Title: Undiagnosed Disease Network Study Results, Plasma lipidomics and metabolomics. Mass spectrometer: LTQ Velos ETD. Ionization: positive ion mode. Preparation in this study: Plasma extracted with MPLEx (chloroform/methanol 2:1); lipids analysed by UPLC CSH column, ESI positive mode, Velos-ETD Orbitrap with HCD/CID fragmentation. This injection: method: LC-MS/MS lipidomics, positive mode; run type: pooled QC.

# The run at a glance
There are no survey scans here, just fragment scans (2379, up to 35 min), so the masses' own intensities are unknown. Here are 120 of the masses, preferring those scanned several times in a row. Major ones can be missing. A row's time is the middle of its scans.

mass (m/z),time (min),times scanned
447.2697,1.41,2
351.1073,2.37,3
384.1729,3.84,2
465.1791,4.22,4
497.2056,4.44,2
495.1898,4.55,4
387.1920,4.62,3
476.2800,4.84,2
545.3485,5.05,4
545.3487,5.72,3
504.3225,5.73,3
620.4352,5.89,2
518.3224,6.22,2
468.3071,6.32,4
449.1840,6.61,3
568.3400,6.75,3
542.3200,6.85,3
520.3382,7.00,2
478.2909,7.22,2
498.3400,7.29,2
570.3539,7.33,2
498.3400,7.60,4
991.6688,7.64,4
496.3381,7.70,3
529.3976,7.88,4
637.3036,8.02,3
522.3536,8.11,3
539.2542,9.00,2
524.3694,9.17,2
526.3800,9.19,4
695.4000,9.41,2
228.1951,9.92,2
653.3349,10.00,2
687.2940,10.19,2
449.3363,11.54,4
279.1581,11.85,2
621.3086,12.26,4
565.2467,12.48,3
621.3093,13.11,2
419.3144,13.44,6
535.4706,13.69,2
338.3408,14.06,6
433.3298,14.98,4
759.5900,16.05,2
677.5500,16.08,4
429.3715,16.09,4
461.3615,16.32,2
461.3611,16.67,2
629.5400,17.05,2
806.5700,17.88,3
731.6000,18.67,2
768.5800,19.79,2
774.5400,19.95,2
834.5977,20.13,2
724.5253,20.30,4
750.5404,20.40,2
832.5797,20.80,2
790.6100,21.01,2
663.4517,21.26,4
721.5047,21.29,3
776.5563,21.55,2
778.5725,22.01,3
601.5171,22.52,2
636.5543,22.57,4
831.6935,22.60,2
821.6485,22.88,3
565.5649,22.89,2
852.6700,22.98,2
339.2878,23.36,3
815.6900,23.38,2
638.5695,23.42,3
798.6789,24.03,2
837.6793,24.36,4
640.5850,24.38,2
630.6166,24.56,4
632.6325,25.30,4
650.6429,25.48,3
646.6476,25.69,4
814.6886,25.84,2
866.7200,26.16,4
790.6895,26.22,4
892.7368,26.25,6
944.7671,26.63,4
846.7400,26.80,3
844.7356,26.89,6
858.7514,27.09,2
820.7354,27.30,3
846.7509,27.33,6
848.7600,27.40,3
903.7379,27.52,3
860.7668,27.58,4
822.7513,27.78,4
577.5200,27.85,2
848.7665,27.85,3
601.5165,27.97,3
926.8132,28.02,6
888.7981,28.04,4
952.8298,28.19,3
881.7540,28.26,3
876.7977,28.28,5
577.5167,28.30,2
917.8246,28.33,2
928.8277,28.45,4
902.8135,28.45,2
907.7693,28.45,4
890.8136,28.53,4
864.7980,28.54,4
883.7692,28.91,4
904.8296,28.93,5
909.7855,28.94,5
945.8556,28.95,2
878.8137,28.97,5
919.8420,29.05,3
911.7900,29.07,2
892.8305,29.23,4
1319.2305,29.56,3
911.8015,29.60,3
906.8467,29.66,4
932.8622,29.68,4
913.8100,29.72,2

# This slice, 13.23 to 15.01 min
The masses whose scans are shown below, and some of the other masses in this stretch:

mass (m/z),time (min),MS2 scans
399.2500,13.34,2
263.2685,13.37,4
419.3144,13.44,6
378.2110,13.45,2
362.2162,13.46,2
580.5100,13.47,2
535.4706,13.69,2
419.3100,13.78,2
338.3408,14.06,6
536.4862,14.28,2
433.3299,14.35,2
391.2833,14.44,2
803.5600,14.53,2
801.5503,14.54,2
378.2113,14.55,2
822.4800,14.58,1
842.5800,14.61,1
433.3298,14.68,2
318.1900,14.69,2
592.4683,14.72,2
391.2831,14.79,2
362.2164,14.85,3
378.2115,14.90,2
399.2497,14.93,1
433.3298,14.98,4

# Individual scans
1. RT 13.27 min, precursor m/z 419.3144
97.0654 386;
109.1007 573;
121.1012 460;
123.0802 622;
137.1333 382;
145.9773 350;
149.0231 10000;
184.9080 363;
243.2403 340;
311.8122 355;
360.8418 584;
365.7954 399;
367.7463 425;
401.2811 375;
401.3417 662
Likely formula C26H42O4 ([M+H]+, ion C26H43O4+). Class: Benzene and substituted derivatives.
Peaks:
149.0231 C8H5O3+
123.0802 C8H11O+
121.1012 C9H13+
109.1007 C8H13+
Ranked candidates for C26H42O4 [M+H]+:
Diisononyl phthalate, CC(C)CCCCCCOC(=O)c1ccccc1C(=O)OCCCCCCC(C)C (0.07)
Octyl decyl phthalate, CCCCCCCCCCOC(=O)c1ccccc1C(=O)OCCCCCCCC (0.05)
Dinonyl phthalate, CCCCCCCCCOC(=O)c1ccccc1C(=O)OCCCCCCCCC (0.03)
not listed (0.85)

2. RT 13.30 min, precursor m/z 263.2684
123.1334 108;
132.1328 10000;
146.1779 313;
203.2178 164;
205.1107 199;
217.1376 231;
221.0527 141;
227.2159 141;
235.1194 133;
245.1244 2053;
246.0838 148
Best ion formula, uncertain: C14H35N2O2+. A better scan would help confirm this. Some main peaks are unassigned, so the spectrum may be mixed.

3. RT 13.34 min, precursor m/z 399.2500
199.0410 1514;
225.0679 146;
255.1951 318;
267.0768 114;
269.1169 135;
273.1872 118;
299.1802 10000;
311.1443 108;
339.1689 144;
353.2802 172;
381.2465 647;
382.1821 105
Composition C18H40O7P+; not identified further. A better scan would help confirm this. Some main peaks are unassigned, so the spectrum may be mixed.

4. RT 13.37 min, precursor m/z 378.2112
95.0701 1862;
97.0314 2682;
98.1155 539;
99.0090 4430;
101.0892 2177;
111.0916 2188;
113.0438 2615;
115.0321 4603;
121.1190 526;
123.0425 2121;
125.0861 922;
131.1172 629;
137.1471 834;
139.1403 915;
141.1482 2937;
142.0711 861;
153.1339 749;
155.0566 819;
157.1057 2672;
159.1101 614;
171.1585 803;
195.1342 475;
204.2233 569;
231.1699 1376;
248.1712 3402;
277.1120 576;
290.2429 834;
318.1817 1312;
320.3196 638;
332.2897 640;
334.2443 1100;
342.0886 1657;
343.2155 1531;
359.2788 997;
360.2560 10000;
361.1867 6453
Fragments with one fitting formula: 131.1172 C6H15N2O+, 111.0916 C6H11N2+.

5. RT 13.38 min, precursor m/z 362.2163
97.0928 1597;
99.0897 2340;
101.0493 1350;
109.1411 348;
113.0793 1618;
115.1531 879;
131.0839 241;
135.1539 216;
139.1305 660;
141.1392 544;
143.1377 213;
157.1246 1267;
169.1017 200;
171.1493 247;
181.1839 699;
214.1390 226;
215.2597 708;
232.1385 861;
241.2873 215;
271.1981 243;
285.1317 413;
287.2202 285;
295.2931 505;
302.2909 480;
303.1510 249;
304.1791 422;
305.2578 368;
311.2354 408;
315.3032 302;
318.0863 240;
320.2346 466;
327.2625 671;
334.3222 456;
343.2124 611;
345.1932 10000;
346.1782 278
Composition C17H32NO7+; not identified further. A better scan would help confirm this.

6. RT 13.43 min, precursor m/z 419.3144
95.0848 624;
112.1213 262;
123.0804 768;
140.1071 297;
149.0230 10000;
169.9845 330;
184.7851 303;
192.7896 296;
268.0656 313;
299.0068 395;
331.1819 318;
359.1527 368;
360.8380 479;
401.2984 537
Likely formula C26H42O4 ([M+H]+, ion C26H43O4+). Class: Benzene and substituted derivatives.
Peaks:
149.0230 C8H5O3+
123.0804 C8H11O+
95.0848 C7H11+
Ranked candidates for C26H42O4 [M+H]+:
Diisononyl phthalate, CC(C)CCCCCCOC(=O)c1ccccc1C(=O)OCCCCCCC(C)C (0.09)
Octyl decyl phthalate, CCCCCCCCCCOC(=O)c1ccccc1C(=O)OCCCCCCCC (0.05)
1-O-dodecyl 2-O-(4-methylpentyl) benzene-1,2-dicarboxylate, CCCCCCCCCCCCOC(=O)c1ccccc1C(=O)OCCCC(C)C (0.04)
Dinonyl phthalate, CCCCCCCCCOC(=O)c1ccccc1C(=O)OCCCCCCCCC (0.03)
not listed (0.79)

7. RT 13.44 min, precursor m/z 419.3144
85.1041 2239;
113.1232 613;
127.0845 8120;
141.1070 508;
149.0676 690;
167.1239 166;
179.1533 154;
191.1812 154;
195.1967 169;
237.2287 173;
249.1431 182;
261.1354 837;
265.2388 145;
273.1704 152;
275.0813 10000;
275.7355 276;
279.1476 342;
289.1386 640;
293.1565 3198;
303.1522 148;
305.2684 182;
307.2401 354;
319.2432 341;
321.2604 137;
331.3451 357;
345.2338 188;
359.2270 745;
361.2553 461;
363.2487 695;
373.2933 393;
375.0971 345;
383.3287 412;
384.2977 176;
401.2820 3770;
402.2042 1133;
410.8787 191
Composition C26H43O4+; not identified further. A better scan would help confirm this. Some main peaks are unassigned, so the spectrum may be mixed.

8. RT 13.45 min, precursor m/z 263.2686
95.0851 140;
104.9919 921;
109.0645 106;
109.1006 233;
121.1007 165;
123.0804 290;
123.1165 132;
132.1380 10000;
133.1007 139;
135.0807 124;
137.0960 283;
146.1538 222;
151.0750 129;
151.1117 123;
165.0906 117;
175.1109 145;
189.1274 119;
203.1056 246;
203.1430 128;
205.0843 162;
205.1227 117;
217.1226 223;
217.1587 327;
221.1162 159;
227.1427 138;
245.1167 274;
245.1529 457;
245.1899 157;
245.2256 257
Best ion formula, uncertain: C14H35N2O2+.
Peaks:
132.1380 C7H18NO+

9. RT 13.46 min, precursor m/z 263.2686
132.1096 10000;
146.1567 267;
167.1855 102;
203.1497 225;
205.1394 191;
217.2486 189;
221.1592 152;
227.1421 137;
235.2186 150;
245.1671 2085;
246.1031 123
Best ion formula, uncertain: C14H35N2O2+. A better scan would help confirm this. Some main peaks are unassigned, so the spectrum may be mixed.

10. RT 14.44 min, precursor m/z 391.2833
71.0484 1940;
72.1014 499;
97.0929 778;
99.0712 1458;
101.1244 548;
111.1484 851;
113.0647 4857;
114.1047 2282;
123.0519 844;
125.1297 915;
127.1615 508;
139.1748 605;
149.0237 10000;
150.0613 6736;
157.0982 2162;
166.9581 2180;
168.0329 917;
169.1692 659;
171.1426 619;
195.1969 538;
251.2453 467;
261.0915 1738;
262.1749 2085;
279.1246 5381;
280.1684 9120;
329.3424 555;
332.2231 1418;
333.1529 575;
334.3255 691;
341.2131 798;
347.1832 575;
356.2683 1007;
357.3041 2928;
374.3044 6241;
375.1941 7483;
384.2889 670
Best ion formula, uncertain: C24H39O4+.

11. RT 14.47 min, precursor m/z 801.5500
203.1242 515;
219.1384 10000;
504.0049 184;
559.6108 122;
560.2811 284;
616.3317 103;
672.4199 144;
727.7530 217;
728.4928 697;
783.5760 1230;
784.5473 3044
Tentatively Irganox 3114, CC(C)(C)c1cc(Cn2c(=O)n(Cc3cc(C(C)(C)C)c(O)c(C(C)(C)C)c3)c(=O)n(Cc3cc(C(C)(C)C)c(O)c(C(C)(C)C)c3)c2=O)cc(C(C)(C)C)c1O or a related isomer (C48H69N3O6, [M+NH4]+). A better scan would help confirm this.
Peaks:
784.5473 C48H72N4O5+•
219.1384 C14H19O2+
Ranked candidates for C48H69N3O6 [M+NH4]+:
Irganox 3114, CC(C)(C)c1cc(Cn2c(=O)n(Cc3cc(C(C)(C)C)c(O)c(C(C)(C)C)c3)c(=O)n(Cc3cc(C(C)(C)C)c(O)c(C(C)(C)C)c3)c2=O)cc(C(C)(C)C)c1O (0.31)
not listed (0.69)

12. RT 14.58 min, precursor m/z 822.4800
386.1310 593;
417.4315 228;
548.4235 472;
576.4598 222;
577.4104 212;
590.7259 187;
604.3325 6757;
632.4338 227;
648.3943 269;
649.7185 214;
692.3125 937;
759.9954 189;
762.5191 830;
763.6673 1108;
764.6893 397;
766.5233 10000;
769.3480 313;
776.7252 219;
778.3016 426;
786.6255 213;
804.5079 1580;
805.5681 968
Appears at about the same time as scan 11, and the two masses fit one molecule, C48H69N3O6, as [M+NH4]+ there and [M+K]+ here. So this ion is probably C48H69KN3O6+.

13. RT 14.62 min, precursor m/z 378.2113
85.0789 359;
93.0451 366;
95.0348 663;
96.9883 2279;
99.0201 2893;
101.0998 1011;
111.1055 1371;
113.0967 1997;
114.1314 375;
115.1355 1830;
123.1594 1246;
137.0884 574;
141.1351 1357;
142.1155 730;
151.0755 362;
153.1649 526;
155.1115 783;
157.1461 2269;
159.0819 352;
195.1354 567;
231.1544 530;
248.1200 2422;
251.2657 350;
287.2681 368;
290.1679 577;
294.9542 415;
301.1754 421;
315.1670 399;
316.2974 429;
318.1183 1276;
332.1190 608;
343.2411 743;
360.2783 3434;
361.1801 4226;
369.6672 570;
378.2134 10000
Fragments with one fitting formula: 151.0755 C9H11O2+, 95.0348 C3H3N4+, 93.0451 C5H5N2+.

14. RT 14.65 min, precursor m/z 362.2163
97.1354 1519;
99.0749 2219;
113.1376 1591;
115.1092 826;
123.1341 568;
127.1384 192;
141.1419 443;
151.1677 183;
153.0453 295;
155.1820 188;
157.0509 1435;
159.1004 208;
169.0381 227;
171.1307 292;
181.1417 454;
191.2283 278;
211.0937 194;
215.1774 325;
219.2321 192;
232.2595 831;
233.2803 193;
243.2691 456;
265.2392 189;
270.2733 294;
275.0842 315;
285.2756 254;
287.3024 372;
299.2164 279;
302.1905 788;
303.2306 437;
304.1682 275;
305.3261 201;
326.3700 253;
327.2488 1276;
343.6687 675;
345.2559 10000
Composition C17H32NO7+; not identified further. A better scan would help confirm this.

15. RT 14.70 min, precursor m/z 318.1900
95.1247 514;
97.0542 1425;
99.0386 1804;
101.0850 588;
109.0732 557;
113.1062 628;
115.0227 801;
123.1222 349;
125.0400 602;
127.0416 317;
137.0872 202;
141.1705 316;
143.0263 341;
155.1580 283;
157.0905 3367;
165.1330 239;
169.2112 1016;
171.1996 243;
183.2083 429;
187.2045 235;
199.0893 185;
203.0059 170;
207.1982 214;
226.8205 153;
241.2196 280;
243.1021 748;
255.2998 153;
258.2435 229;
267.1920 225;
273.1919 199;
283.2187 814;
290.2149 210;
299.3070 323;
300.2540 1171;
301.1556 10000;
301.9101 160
Composition C15H28NO6+; not identified further. A better scan would help confirm this. Some main peaks are unassigned, so the spectrum may be mixed.

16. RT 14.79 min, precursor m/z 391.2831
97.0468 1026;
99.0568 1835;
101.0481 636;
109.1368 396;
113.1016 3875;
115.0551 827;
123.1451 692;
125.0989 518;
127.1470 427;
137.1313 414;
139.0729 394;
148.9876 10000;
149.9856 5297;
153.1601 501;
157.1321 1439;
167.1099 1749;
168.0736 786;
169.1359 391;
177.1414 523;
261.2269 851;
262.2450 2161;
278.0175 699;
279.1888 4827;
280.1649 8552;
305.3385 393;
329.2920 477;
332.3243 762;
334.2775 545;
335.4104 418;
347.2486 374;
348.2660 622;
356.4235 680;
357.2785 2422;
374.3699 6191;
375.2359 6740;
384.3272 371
Best ion formula, uncertain: C24H39O4+. Some main peaks are unassigned, so the spectrum may be mixed.

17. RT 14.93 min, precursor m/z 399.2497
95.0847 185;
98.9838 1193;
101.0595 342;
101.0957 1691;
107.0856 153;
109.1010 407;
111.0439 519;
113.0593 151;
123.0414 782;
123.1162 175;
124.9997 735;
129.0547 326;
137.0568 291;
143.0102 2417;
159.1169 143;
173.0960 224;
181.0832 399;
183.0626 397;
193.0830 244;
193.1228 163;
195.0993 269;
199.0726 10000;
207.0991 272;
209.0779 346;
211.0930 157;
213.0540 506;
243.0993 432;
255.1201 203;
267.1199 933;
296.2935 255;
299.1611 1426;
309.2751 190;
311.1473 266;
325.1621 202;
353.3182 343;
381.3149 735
[M+H]+ of C18H39O7P, probably Tri(butoxyethyl)phosphate, CCCCOCCOP(=O)(OCCOCCCC)OCCOCCCC. Class: Organic phosphoric acids and derivatives.
Peaks:
299.1611 C12H28O6P+ from *OP(=O)(OCCOCCCC)OCCOCCCC
243.0993 C8H20O6P+
199.0726 C6H16O5P+
143.0102 C2H8O5P+
124.9997 C2H6O4P+
111.0439 C6H7O2+
109.1010 C8H13+
101.0957 C6H13O+ from *CCOCCCC
98.9838 H4O4P+
Ranked candidates for C18H39O7P [M+H]+:
Tri(butoxyethyl)phosphate, CCCCOCCOP(=O)(OCCOCCCC)OCCOCCCC (0.89)
not listed (0.11)

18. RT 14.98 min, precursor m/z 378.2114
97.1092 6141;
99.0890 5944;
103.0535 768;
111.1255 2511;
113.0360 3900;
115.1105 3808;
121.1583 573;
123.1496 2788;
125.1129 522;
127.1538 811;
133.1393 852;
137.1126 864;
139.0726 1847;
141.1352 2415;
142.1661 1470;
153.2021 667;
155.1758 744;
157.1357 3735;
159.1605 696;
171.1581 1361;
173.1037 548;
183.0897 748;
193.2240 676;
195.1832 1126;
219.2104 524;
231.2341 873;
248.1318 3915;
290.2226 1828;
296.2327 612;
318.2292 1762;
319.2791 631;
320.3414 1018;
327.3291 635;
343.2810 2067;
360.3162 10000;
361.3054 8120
Fragments with one fitting formula: 159.1605 C7H19N4+, 103.0535 C8H7+.

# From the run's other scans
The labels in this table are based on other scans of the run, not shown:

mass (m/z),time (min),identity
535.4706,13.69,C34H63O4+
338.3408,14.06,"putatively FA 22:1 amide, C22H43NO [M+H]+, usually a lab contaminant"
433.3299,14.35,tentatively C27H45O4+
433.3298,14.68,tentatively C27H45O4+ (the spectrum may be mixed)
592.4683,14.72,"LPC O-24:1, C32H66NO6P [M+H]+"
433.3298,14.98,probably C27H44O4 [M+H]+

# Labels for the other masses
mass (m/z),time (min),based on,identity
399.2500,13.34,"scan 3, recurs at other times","probably C18H40O7P+ (the spectrum may be mixed) (perhaps background, or a peak's tail)"
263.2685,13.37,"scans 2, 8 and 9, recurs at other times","tentatively C14H35N2O2+ (the spectrum may be mixed) (perhaps background, or a peak's tail)"
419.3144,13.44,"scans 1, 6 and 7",probably C26H42O4 [M+H]+
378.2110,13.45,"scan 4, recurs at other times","not assigned (perhaps background, or a peak's tail)"
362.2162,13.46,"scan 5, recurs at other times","probably C17H32NO7+ (perhaps background, or a peak's tail)"
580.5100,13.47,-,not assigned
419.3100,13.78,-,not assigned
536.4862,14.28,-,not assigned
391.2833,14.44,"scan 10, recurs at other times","tentatively C24H39O4+ (perhaps background, or a peak's tail)"
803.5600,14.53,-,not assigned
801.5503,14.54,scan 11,"tentatively Irganox 3114 or an isomer, C48H69N3O6 [M+NH4]+, usually a lab contaminant"
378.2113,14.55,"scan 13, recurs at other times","not assigned (perhaps background, or a peak's tail)"
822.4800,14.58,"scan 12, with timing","probably [M+K]+ of the molecule that gives 801.5503 (tentatively Irganox 3114 or an isomer), usually a lab contaminant"
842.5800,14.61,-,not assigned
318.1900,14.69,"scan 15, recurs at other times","probably C15H28NO6+ (the spectrum may be mixed) (perhaps background, or a peak's tail)"
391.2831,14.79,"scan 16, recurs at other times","tentatively C24H39O4+ (the spectrum may be mixed) (perhaps background, or a peak's tail)"
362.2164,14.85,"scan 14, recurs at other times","probably C17H32NO7+ (perhaps background, or a peak's tail)"
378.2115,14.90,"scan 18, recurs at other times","not assigned (perhaps background, or a peak's tail)"
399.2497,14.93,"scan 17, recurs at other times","likely Tri(butoxyethyl)phosphate, C18H39O7P [M+H]+, usually a lab contaminant (perhaps background, or a peak's tail)"

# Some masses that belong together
- At 14.54 min, 2 masses probably come from one molecule, tentatively Irganox 3114 or an isomer (C48H69N3O6), usually a lab contaminant: 801.5503 [M+NH4]+ and 822.4800 [M+K]+.